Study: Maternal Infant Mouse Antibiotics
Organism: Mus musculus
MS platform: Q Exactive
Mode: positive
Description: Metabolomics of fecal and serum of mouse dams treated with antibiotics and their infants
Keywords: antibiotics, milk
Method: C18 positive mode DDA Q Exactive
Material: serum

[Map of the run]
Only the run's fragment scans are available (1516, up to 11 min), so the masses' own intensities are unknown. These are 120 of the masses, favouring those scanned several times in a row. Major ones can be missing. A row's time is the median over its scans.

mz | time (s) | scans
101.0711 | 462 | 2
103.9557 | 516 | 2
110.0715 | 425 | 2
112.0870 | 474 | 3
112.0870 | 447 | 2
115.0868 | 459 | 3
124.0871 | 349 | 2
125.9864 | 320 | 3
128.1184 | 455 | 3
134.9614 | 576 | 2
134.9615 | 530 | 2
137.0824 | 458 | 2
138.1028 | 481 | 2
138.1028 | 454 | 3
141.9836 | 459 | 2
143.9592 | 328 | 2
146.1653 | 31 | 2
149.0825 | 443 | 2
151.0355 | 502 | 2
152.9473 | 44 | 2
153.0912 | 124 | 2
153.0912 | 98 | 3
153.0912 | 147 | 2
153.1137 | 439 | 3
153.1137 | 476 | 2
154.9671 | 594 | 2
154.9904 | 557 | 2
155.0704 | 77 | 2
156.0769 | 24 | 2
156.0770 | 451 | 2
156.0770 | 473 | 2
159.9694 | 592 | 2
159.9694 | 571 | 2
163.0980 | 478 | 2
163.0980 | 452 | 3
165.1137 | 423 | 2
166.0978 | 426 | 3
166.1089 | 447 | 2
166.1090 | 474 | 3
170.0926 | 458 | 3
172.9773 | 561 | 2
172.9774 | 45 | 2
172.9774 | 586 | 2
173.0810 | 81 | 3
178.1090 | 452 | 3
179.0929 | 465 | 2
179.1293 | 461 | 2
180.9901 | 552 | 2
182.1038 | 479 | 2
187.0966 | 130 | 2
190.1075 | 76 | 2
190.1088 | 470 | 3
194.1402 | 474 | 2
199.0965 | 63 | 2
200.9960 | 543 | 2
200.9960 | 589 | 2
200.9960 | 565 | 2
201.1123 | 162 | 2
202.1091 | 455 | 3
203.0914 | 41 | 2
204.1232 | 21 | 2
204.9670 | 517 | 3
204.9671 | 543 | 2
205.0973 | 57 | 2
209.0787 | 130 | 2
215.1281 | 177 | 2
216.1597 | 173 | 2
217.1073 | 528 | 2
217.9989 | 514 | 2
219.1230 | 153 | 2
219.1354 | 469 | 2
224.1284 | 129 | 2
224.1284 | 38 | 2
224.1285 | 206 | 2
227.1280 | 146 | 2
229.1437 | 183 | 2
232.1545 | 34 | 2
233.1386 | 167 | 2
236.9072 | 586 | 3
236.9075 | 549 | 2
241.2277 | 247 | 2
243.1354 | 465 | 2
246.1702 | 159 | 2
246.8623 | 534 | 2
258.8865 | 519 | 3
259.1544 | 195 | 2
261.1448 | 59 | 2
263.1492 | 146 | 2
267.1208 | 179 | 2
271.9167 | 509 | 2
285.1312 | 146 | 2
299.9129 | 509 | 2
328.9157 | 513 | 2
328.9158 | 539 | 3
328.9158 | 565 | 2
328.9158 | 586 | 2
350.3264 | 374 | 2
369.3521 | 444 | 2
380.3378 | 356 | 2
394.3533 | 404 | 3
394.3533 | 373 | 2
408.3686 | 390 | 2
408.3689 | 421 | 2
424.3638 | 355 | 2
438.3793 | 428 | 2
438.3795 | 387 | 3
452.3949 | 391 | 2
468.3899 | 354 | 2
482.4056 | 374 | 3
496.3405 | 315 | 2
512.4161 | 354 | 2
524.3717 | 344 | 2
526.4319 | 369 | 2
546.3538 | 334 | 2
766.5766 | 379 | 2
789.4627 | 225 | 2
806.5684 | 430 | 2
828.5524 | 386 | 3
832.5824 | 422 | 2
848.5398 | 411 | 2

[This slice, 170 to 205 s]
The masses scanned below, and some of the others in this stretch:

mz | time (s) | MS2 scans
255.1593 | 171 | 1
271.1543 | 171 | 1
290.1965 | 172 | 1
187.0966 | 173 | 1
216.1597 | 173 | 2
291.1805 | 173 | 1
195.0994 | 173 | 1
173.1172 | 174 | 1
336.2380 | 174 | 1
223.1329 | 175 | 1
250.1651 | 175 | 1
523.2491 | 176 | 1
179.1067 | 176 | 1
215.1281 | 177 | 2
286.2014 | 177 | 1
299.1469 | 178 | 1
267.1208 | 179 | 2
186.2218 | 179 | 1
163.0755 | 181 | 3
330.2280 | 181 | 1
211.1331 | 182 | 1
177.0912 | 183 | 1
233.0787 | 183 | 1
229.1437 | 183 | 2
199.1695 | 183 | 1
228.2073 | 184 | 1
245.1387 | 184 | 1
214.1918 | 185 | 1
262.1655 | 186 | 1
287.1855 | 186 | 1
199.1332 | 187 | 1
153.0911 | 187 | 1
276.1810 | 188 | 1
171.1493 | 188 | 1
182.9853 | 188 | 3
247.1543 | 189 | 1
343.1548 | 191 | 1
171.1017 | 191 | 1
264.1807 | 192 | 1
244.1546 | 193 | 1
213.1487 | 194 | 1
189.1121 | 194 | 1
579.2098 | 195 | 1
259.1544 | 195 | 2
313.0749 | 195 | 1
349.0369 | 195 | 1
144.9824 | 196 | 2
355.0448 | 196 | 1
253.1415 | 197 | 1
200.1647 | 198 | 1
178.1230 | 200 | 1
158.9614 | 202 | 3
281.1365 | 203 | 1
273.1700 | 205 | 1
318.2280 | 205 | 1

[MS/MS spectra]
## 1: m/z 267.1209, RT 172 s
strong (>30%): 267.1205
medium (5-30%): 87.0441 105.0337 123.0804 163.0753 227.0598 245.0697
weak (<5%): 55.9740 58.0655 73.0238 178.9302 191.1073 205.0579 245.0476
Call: Best ion formula, uncertain: C12H20NaO5+. This ion alone may not settle the call.
Peak assignments:
87.0441 = C4H7O2+
105.0337 = C7H5O+
123.0804 = C8H11O+
163.0753 = C10H11O2+
191.1073 = C12H15O2+
267.1205 = precursor

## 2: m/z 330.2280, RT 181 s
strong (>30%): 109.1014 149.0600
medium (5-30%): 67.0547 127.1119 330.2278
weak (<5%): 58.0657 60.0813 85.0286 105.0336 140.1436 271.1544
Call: Best ion formula, uncertain: C17H32NO5+.
Peak assignments:
60.0813 = C3H10N+
67.0547 = C5H7+
105.0336 = C7H5O+
109.1014 = C8H13+
127.1119 = C8H15O+
149.0600 = C9H9O2+
330.2278 = precursor

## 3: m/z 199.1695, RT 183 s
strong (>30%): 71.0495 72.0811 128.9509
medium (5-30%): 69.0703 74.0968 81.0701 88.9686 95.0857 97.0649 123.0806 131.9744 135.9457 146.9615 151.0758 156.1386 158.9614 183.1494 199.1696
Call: Best ion formula, uncertain: C12H23O2+. Much of the strong signal is not assigned to this ion.

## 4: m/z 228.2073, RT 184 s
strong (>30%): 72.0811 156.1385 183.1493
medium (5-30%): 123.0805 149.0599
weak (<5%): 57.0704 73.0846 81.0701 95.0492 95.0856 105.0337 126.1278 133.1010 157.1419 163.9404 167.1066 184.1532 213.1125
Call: Best ion formula, uncertain: C12H26N3O+. A better scan would help confirm this.
Peak assignments:
72.0811 = C4H10N+
105.0337 = C7H5O+
123.0805 = C8H11O+
156.1385 = C9H18NO+ (C3H8N2 lost)
183.1493 = C10H19N2O+ (C2H7N lost)

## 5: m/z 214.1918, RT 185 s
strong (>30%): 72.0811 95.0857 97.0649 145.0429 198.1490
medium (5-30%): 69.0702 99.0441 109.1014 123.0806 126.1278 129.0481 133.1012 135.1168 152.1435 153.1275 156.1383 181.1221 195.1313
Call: Small ions: 156.1383 C9H18NO+, 153.1275 C10H17O+, 152.1435 C10H18N+, 126.1278 C8H16N+, 109.1014 C8H13+, 97.0649 C6H9O+, 95.0857 C7H11+, 72.0811 C4H10N+, 69.0702 C5H9+.

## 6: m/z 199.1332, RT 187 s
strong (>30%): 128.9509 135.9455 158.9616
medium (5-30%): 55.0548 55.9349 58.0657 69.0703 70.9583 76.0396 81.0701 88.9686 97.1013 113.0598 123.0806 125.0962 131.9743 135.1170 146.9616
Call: Ion formula C11H19O3+; adduct and structure open. A better scan would help confirm this. Much of the strong signal is not assigned to this ion.

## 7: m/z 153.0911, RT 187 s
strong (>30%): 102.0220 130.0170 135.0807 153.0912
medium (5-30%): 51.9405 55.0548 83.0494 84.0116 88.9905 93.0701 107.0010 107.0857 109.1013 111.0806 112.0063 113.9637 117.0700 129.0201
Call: Likely formula C9H12O2 ([M+H]+, ion C9H13O2+).

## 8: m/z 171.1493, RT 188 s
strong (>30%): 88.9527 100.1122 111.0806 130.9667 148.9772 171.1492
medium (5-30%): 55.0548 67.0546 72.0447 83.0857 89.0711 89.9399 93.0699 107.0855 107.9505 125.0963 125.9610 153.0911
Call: Likely formula C9H18N2O ([M+H]+, ion C9H19N2O+).
Peak assignments:
55.0548 = C4H7+
67.0546 = C5H7+
72.0447 = C3H6NO+ (C6H13N lost)
83.0857 = C6H11+ (C3H8N2O lost)
89.0711 = C3H9N2O+ (C6H10 lost)
93.0699 = C7H9+
100.1122 = C6H14N+ (C3H5NO lost)
107.0855 = C8H11+
111.0806 = C7H11O+ (C2H8N2 lost)
125.0963 = C8H13O+ (CH6N2 lost)
171.1492 = precursor

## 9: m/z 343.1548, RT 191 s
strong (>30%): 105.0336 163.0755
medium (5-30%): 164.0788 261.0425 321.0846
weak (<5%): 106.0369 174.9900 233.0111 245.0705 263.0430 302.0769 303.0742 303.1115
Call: Tentatively Di(propylene glycol) dibenzoate, CC(COCC(C)OC(=O)c1ccccc1)OC(=O)c1ccccc1 or a related isomer (C20H22O5, [M+H]+). A better scan would help confirm this.
Structure candidates for C20H22O5 [M+H]+, most likely first:
Di(propylene glycol) dibenzoate, CC(COCC(C)OC(=O)c1ccccc1)OC(=O)c1ccccc1, p=0.39
2-(2-benzoyloxypropoxy)propyl benzoate, CC(COC(=O)c1ccccc1)OCC(C)OC(=O)c1ccccc1, p=0.20
3-(3-benzoyloxypropoxy)propyl benzoate, O=C(OCCCOCCCOC(=O)c1ccccc1)c1ccccc1, p=0.09
not listed, p=0.32
Peak assignments:
105.0336 = C7H5O+
163.0755 = C10H11O2+

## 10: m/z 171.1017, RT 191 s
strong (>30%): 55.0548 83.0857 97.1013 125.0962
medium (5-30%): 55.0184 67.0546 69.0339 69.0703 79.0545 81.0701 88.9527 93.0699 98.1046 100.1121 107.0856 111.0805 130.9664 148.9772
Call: Ion formula C9H15O3+; adduct and structure open. Class: Lactones.
Peak assignments:
55.0184 = C3H3O+
55.0548 = C4H7+
67.0546 = C5H7+
69.0339 = C4H5O+
69.0703 = C5H9+
79.0545 = C6H7+ (C3H8O3 lost)
81.0701 = C6H9+ (C3H6O3 lost)
83.0857 = C6H11+ (C3H4O3 lost)
93.0699 = C7H9+ (C2H6O3 lost)
97.1013 = C7H13+ (C2H2O3 lost)
107.0856 = C8H11+ (CH2O2 + H2O lost)
111.0805 = C7H11O+ (C2H4O2 lost)
125.0962 = C8H13O+ (CH2O2 lost)

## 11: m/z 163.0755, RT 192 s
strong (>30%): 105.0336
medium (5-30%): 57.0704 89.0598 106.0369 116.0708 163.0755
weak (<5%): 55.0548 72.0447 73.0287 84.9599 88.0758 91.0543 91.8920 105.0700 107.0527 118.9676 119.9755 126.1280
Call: Ion formula C10H11O2+; adduct and structure open. A better scan would help confirm this.
Structure candidates for C10H10O2 [M+H]+, most likely first:
Benzoylacetone, CC(=O)CC(=O)c1ccccc1, p=0.35
Allyl benzoate, C=CCOC(=O)c1ccccc1, p=0.16
not listed, p=0.49
Peak assignments:
105.0336 = C7H5O+ (C3H6O lost)
163.0755 = precursor

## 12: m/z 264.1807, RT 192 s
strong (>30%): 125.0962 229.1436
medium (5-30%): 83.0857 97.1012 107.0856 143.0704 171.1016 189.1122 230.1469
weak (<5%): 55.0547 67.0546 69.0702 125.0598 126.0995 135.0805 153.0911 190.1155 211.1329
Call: Tentatively 9-(3-hydroxypropoxy)-9-oxononanoic acid, O=C(O)CCCCCCCC(=O)OCCCO or a related isomer (C12H22O5, [M+NH4]+).
Structure candidates for C12H22O5 [M+NH4]+, most likely first:
9-(3-hydroxypropoxy)-9-oxononanoic acid, O=C(O)CCCCCCCC(=O)OCCCO, p=0.31
9-(2-hydroxypropoxy)-9-oxononanoic acid, CC(O)COC(=O)CCCCCCCC(=O)O, p=0.19
not listed, p=0.50
Peak assignments:
55.0547 = C4H7+
83.0857 = C6H11+
97.1012 = C7H13+
107.0856 = C8H11+
125.0962 = C8H13O+
143.0704 = C7H11O3+
171.1016 = C9H15O3+
189.1122 = C9H17O4+ (C3H9NO lost)
229.1436 = C12H21O4+ (H2O + NH3 lost)

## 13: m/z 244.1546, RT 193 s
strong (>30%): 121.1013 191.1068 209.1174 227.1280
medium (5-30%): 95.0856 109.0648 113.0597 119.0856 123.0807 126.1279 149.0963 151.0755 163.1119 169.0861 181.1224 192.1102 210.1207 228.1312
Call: Ion formula C12H22NO4+; adduct and structure open.
Peak assignments:
95.0856 = C7H11+
109.0648 = C7H9O+
113.0597 = C6H9O2+
119.0856 = C9H11+
121.1013 = C9H13+
123.0807 = C8H11O+
149.0963 = C10H13O+
151.0755 = C9H11O2+
163.1119 = C11H15O+
169.0861 = C9H13O3+ (C3H9NO lost)
181.1224 = C11H17O2+ (CH5NO2 lost)
191.1068 = C12H15O2+ (2 H2O + NH3 lost)
209.1174 = C12H17O3+ (H2O + NH3 lost)
227.1280 = C12H19O4+ (NH3 lost)

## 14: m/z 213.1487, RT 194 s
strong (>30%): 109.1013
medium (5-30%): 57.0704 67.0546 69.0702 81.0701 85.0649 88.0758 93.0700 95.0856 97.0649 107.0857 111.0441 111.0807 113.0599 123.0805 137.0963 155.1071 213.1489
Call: Ion formula C12H21O3+; adduct and structure open.
Peak assignments:
57.0704 = C4H9+
67.0546 = C5H7+
69.0702 = C5H9+
81.0701 = C6H9+
85.0649 = C5H9O+
93.0700 = C7H9+
95.0856 = C7H11+
97.0649 = C6H9O+
107.0857 = C8H11+
109.1013 = C8H13+
111.0441 = C6H7O2+
111.0807 = C7H11O+
113.0599 = C6H9O2+
123.0805 = C8H11O+ (C4H10O2 lost)
137.0963 = C9H13O+ (C3H8O2 lost)
155.1071 = C9H15O2+ (C3H6O lost)
213.1489 = precursor

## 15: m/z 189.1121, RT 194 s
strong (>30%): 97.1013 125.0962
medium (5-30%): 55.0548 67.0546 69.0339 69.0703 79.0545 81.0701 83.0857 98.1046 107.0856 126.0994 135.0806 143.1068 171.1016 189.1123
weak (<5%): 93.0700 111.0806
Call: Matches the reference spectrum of Azelaic acid. Formula C9H16O4, ion [M+H]+, structure O=C(O)CCCCCCCC(=O)O. In shorthand, FA 9:1;O2.
Peak assignments:
55.0548 = C4H7+
67.0546 = C5H7+
69.0339 = C4H5O+
69.0703 = C5H9+
79.0545 = C6H7+
81.0701 = C6H9+
83.0857 = C6H11+
93.0700 = C7H9+
97.1013 = C7H13+ (C2H4O4 lost)
107.0856 = C8H11+
111.0806 = C7H11O+ (C2H6O3 lost)
125.0962 = C8H13O+ (CH2O2 + H2O lost)
135.0806 = C9H11O+ (3 H2O lost)
143.1068 = C8H15O2+ (CH2O2 lost)
171.1016 = C9H15O3+ (H2O lost)
189.1123 = precursor

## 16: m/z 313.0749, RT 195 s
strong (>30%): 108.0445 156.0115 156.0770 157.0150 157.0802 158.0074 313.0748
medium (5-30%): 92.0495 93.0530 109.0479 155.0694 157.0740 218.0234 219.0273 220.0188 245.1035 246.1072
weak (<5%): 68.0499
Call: Small ions: 156.0770 C6H10N3O2+, 108.0445 C6H6NO+, 92.0495 C6H6N+.

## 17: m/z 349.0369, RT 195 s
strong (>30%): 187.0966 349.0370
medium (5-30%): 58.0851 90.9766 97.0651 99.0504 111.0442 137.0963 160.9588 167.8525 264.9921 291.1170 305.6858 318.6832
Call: Best ion formula, uncertain: C12H14KN4O4S+. This ion alone may not settle the call.

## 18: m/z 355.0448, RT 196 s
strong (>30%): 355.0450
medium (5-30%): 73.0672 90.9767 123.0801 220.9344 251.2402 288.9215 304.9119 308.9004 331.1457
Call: Best ion formula, uncertain: C13H16N4O2PS2+. A better scan would help confirm this.

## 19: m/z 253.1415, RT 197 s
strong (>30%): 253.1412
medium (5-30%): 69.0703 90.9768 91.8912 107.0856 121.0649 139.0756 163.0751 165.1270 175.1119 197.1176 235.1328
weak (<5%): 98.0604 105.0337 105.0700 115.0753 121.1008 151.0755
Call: Best ion formula, uncertain: C12H22NaO4+. This ion alone may not settle the call.
Peak assignments:
69.0703 = C5H9+
105.0337 = C7H5O+
105.0700 = C8H9+
107.0856 = C8H11+
115.0753 = C6H11O2+
121.0649 = C8H9O+
121.1008 = C9H13+
139.0756 = C8H11O2+
151.0755 = C9H11O2+
165.1270 = C11H17O+
175.1119 = C12H15O+
197.1176 = C11H17O3+
253.1412 = precursor

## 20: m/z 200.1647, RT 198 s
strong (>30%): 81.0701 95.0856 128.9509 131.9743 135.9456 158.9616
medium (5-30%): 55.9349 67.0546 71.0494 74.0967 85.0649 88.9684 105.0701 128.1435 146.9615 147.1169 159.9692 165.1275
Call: Ion formula C11H22NO2+; adduct and structure open. Much of the strong signal is not assigned to this ion.

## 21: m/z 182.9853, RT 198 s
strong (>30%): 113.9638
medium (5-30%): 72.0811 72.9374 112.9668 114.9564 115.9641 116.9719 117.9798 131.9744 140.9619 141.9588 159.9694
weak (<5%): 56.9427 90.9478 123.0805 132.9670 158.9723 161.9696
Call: Likely inorganic or metal-containing ion.

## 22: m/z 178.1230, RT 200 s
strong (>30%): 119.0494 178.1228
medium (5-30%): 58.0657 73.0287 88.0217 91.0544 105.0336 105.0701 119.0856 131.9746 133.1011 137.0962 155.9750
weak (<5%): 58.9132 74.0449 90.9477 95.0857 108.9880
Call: Ion formula C11H16NO+; adduct and structure open.
Peak assignments:
58.0657 = C3H8N+
91.0544 = C7H7+ (C4H9NO lost)
95.0857 = C7H11+ (C4H5NO lost)
105.0336 = C7H5O+ (C4H11N lost)
105.0701 = C8H9+ (C3H7NO lost)
119.0494 = C8H7O+ (C3H9N lost)
119.0856 = C9H11+ (C2H5NO lost)
133.1011 = C10H13+ (CH3NO lost)
137.0962 = C9H13O+ (C2H3N lost)
178.1228 = precursor

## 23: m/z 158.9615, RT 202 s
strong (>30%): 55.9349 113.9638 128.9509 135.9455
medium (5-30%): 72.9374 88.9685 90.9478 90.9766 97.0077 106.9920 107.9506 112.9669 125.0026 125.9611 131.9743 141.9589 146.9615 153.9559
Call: Likely salt cluster ion.

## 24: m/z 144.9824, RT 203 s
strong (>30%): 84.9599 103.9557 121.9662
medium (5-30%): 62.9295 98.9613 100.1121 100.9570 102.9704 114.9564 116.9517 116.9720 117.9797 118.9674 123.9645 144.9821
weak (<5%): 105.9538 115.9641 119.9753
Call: Likely inorganic or metal-containing ion.

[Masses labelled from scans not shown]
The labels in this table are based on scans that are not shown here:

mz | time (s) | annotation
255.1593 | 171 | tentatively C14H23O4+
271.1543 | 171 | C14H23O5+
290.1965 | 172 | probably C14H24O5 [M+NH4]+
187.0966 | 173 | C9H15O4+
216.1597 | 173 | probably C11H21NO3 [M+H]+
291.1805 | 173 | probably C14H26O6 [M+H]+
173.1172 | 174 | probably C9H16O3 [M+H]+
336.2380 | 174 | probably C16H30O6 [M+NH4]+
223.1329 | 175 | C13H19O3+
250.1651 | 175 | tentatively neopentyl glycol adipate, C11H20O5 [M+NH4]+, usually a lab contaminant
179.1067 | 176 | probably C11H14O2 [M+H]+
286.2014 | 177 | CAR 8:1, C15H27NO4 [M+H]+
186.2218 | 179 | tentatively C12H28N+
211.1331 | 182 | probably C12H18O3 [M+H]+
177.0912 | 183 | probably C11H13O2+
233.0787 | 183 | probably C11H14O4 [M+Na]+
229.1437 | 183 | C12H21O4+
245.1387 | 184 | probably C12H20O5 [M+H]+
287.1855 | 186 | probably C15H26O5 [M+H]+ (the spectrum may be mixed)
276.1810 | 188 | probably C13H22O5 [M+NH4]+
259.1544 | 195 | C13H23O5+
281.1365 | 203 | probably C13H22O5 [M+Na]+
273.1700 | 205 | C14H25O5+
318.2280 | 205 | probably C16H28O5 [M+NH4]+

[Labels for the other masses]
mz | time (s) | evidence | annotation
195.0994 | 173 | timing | probably [M+Na]+ of the molecule that gives 173.1172 (C9H16O3)
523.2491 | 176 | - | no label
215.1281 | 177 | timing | probably [M+H-H2O]+ of the molecule that gives 250.1651 (tentatively neopentyl glycol adipate), usually a lab contaminant
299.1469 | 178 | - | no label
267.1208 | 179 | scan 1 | tentatively C12H20NaO5+
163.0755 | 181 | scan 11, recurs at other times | probably C10H11O2+ (perhaps background, or a peak's tail)
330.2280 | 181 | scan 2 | tentatively C17H32NO5+
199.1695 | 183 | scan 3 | tentatively C12H23O2+ (the spectrum may be mixed)
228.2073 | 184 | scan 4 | tentatively C12H26N3O+
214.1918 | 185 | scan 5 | no label
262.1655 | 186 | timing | probably [M+NH4]+ of the molecule that gives 245.1387 (C12H20O5)
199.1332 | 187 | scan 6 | probably C11H19O3+ (the spectrum may be mixed)
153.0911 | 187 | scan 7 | probably C9H12O2 [M+H]+
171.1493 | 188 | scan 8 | probably C9H18N2O [M+H]+
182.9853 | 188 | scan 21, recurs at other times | probably an inorganic or metal-containing ion (perhaps background, or a peak's tail)
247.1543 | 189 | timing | probably [M+H]+ of the molecule that gives 264.1807 (tentatively 9-(3-hydroxypropoxy)-9-oxononanoic acid or an isomer), usually a lab contaminant
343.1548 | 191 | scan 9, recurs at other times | tentatively Di(propylene glycol) dibenzoate or an isomer, C20H22O5 [M+H]+, usually a lab contaminant (perhaps background, or a peak's tail)
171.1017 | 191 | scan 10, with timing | probably [M+H-H2O]+ of the molecule that gives 189.1121 (putatively Azelaic acid)
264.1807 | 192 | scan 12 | tentatively 9-(3-hydroxypropoxy)-9-oxononanoic acid or an isomer, C12H22O5 [M+NH4]+, usually a lab contaminant
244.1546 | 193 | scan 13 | C12H22NO4+
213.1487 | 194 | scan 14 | C12H21O3+
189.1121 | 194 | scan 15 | putatively Azelaic acid, C9H16O4 [M+H]+
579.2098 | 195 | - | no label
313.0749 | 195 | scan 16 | no label
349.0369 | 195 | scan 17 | tentatively C12H14KN4O4S+
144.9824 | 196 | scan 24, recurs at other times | probably an inorganic or metal-containing ion (perhaps background, or a peak's tail)
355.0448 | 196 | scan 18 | tentatively C13H16N4O2PS2+
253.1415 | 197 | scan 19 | tentatively C12H22NaO4+
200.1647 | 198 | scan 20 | probably C11H22NO2+ (the spectrum may be mixed)
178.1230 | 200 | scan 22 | C11H16NO+
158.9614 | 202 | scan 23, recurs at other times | probably a salt cluster ion (perhaps background, or a peak's tail)

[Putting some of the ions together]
- At 174 s, 2 masses probably come from one molecule, C9H16O3: 173.1172 [M+H]+ and 195.0994 [M+Na]+.
- At 175 s, 2 masses probably come from one molecule, tentatively neopentyl glycol adipate (C11H20O5), usually a lab contaminant: 250.1651 [M+NH4]+ and 215.1281 [M+H-H2O]+.
- At 184 s, 2 masses probably come from one molecule, C12H20O5: 245.1387 [M+H]+ and 262.1655 [M+NH4]+.
- At 192 s, 2 masses probably come from one molecule, tentatively 9-(3-hydroxypropoxy)-9-oxononanoic acid or an isomer (C12H22O5), usually a lab contaminant: 264.1807 [M+NH4]+ and 247.1543 [M+H]+.
- At 194 s, 2 masses probably come from one molecule, putatively Azelaic acid (C9H16O4): 189.1121 [M+H]+ and 171.1017 [M+H-H2O]+.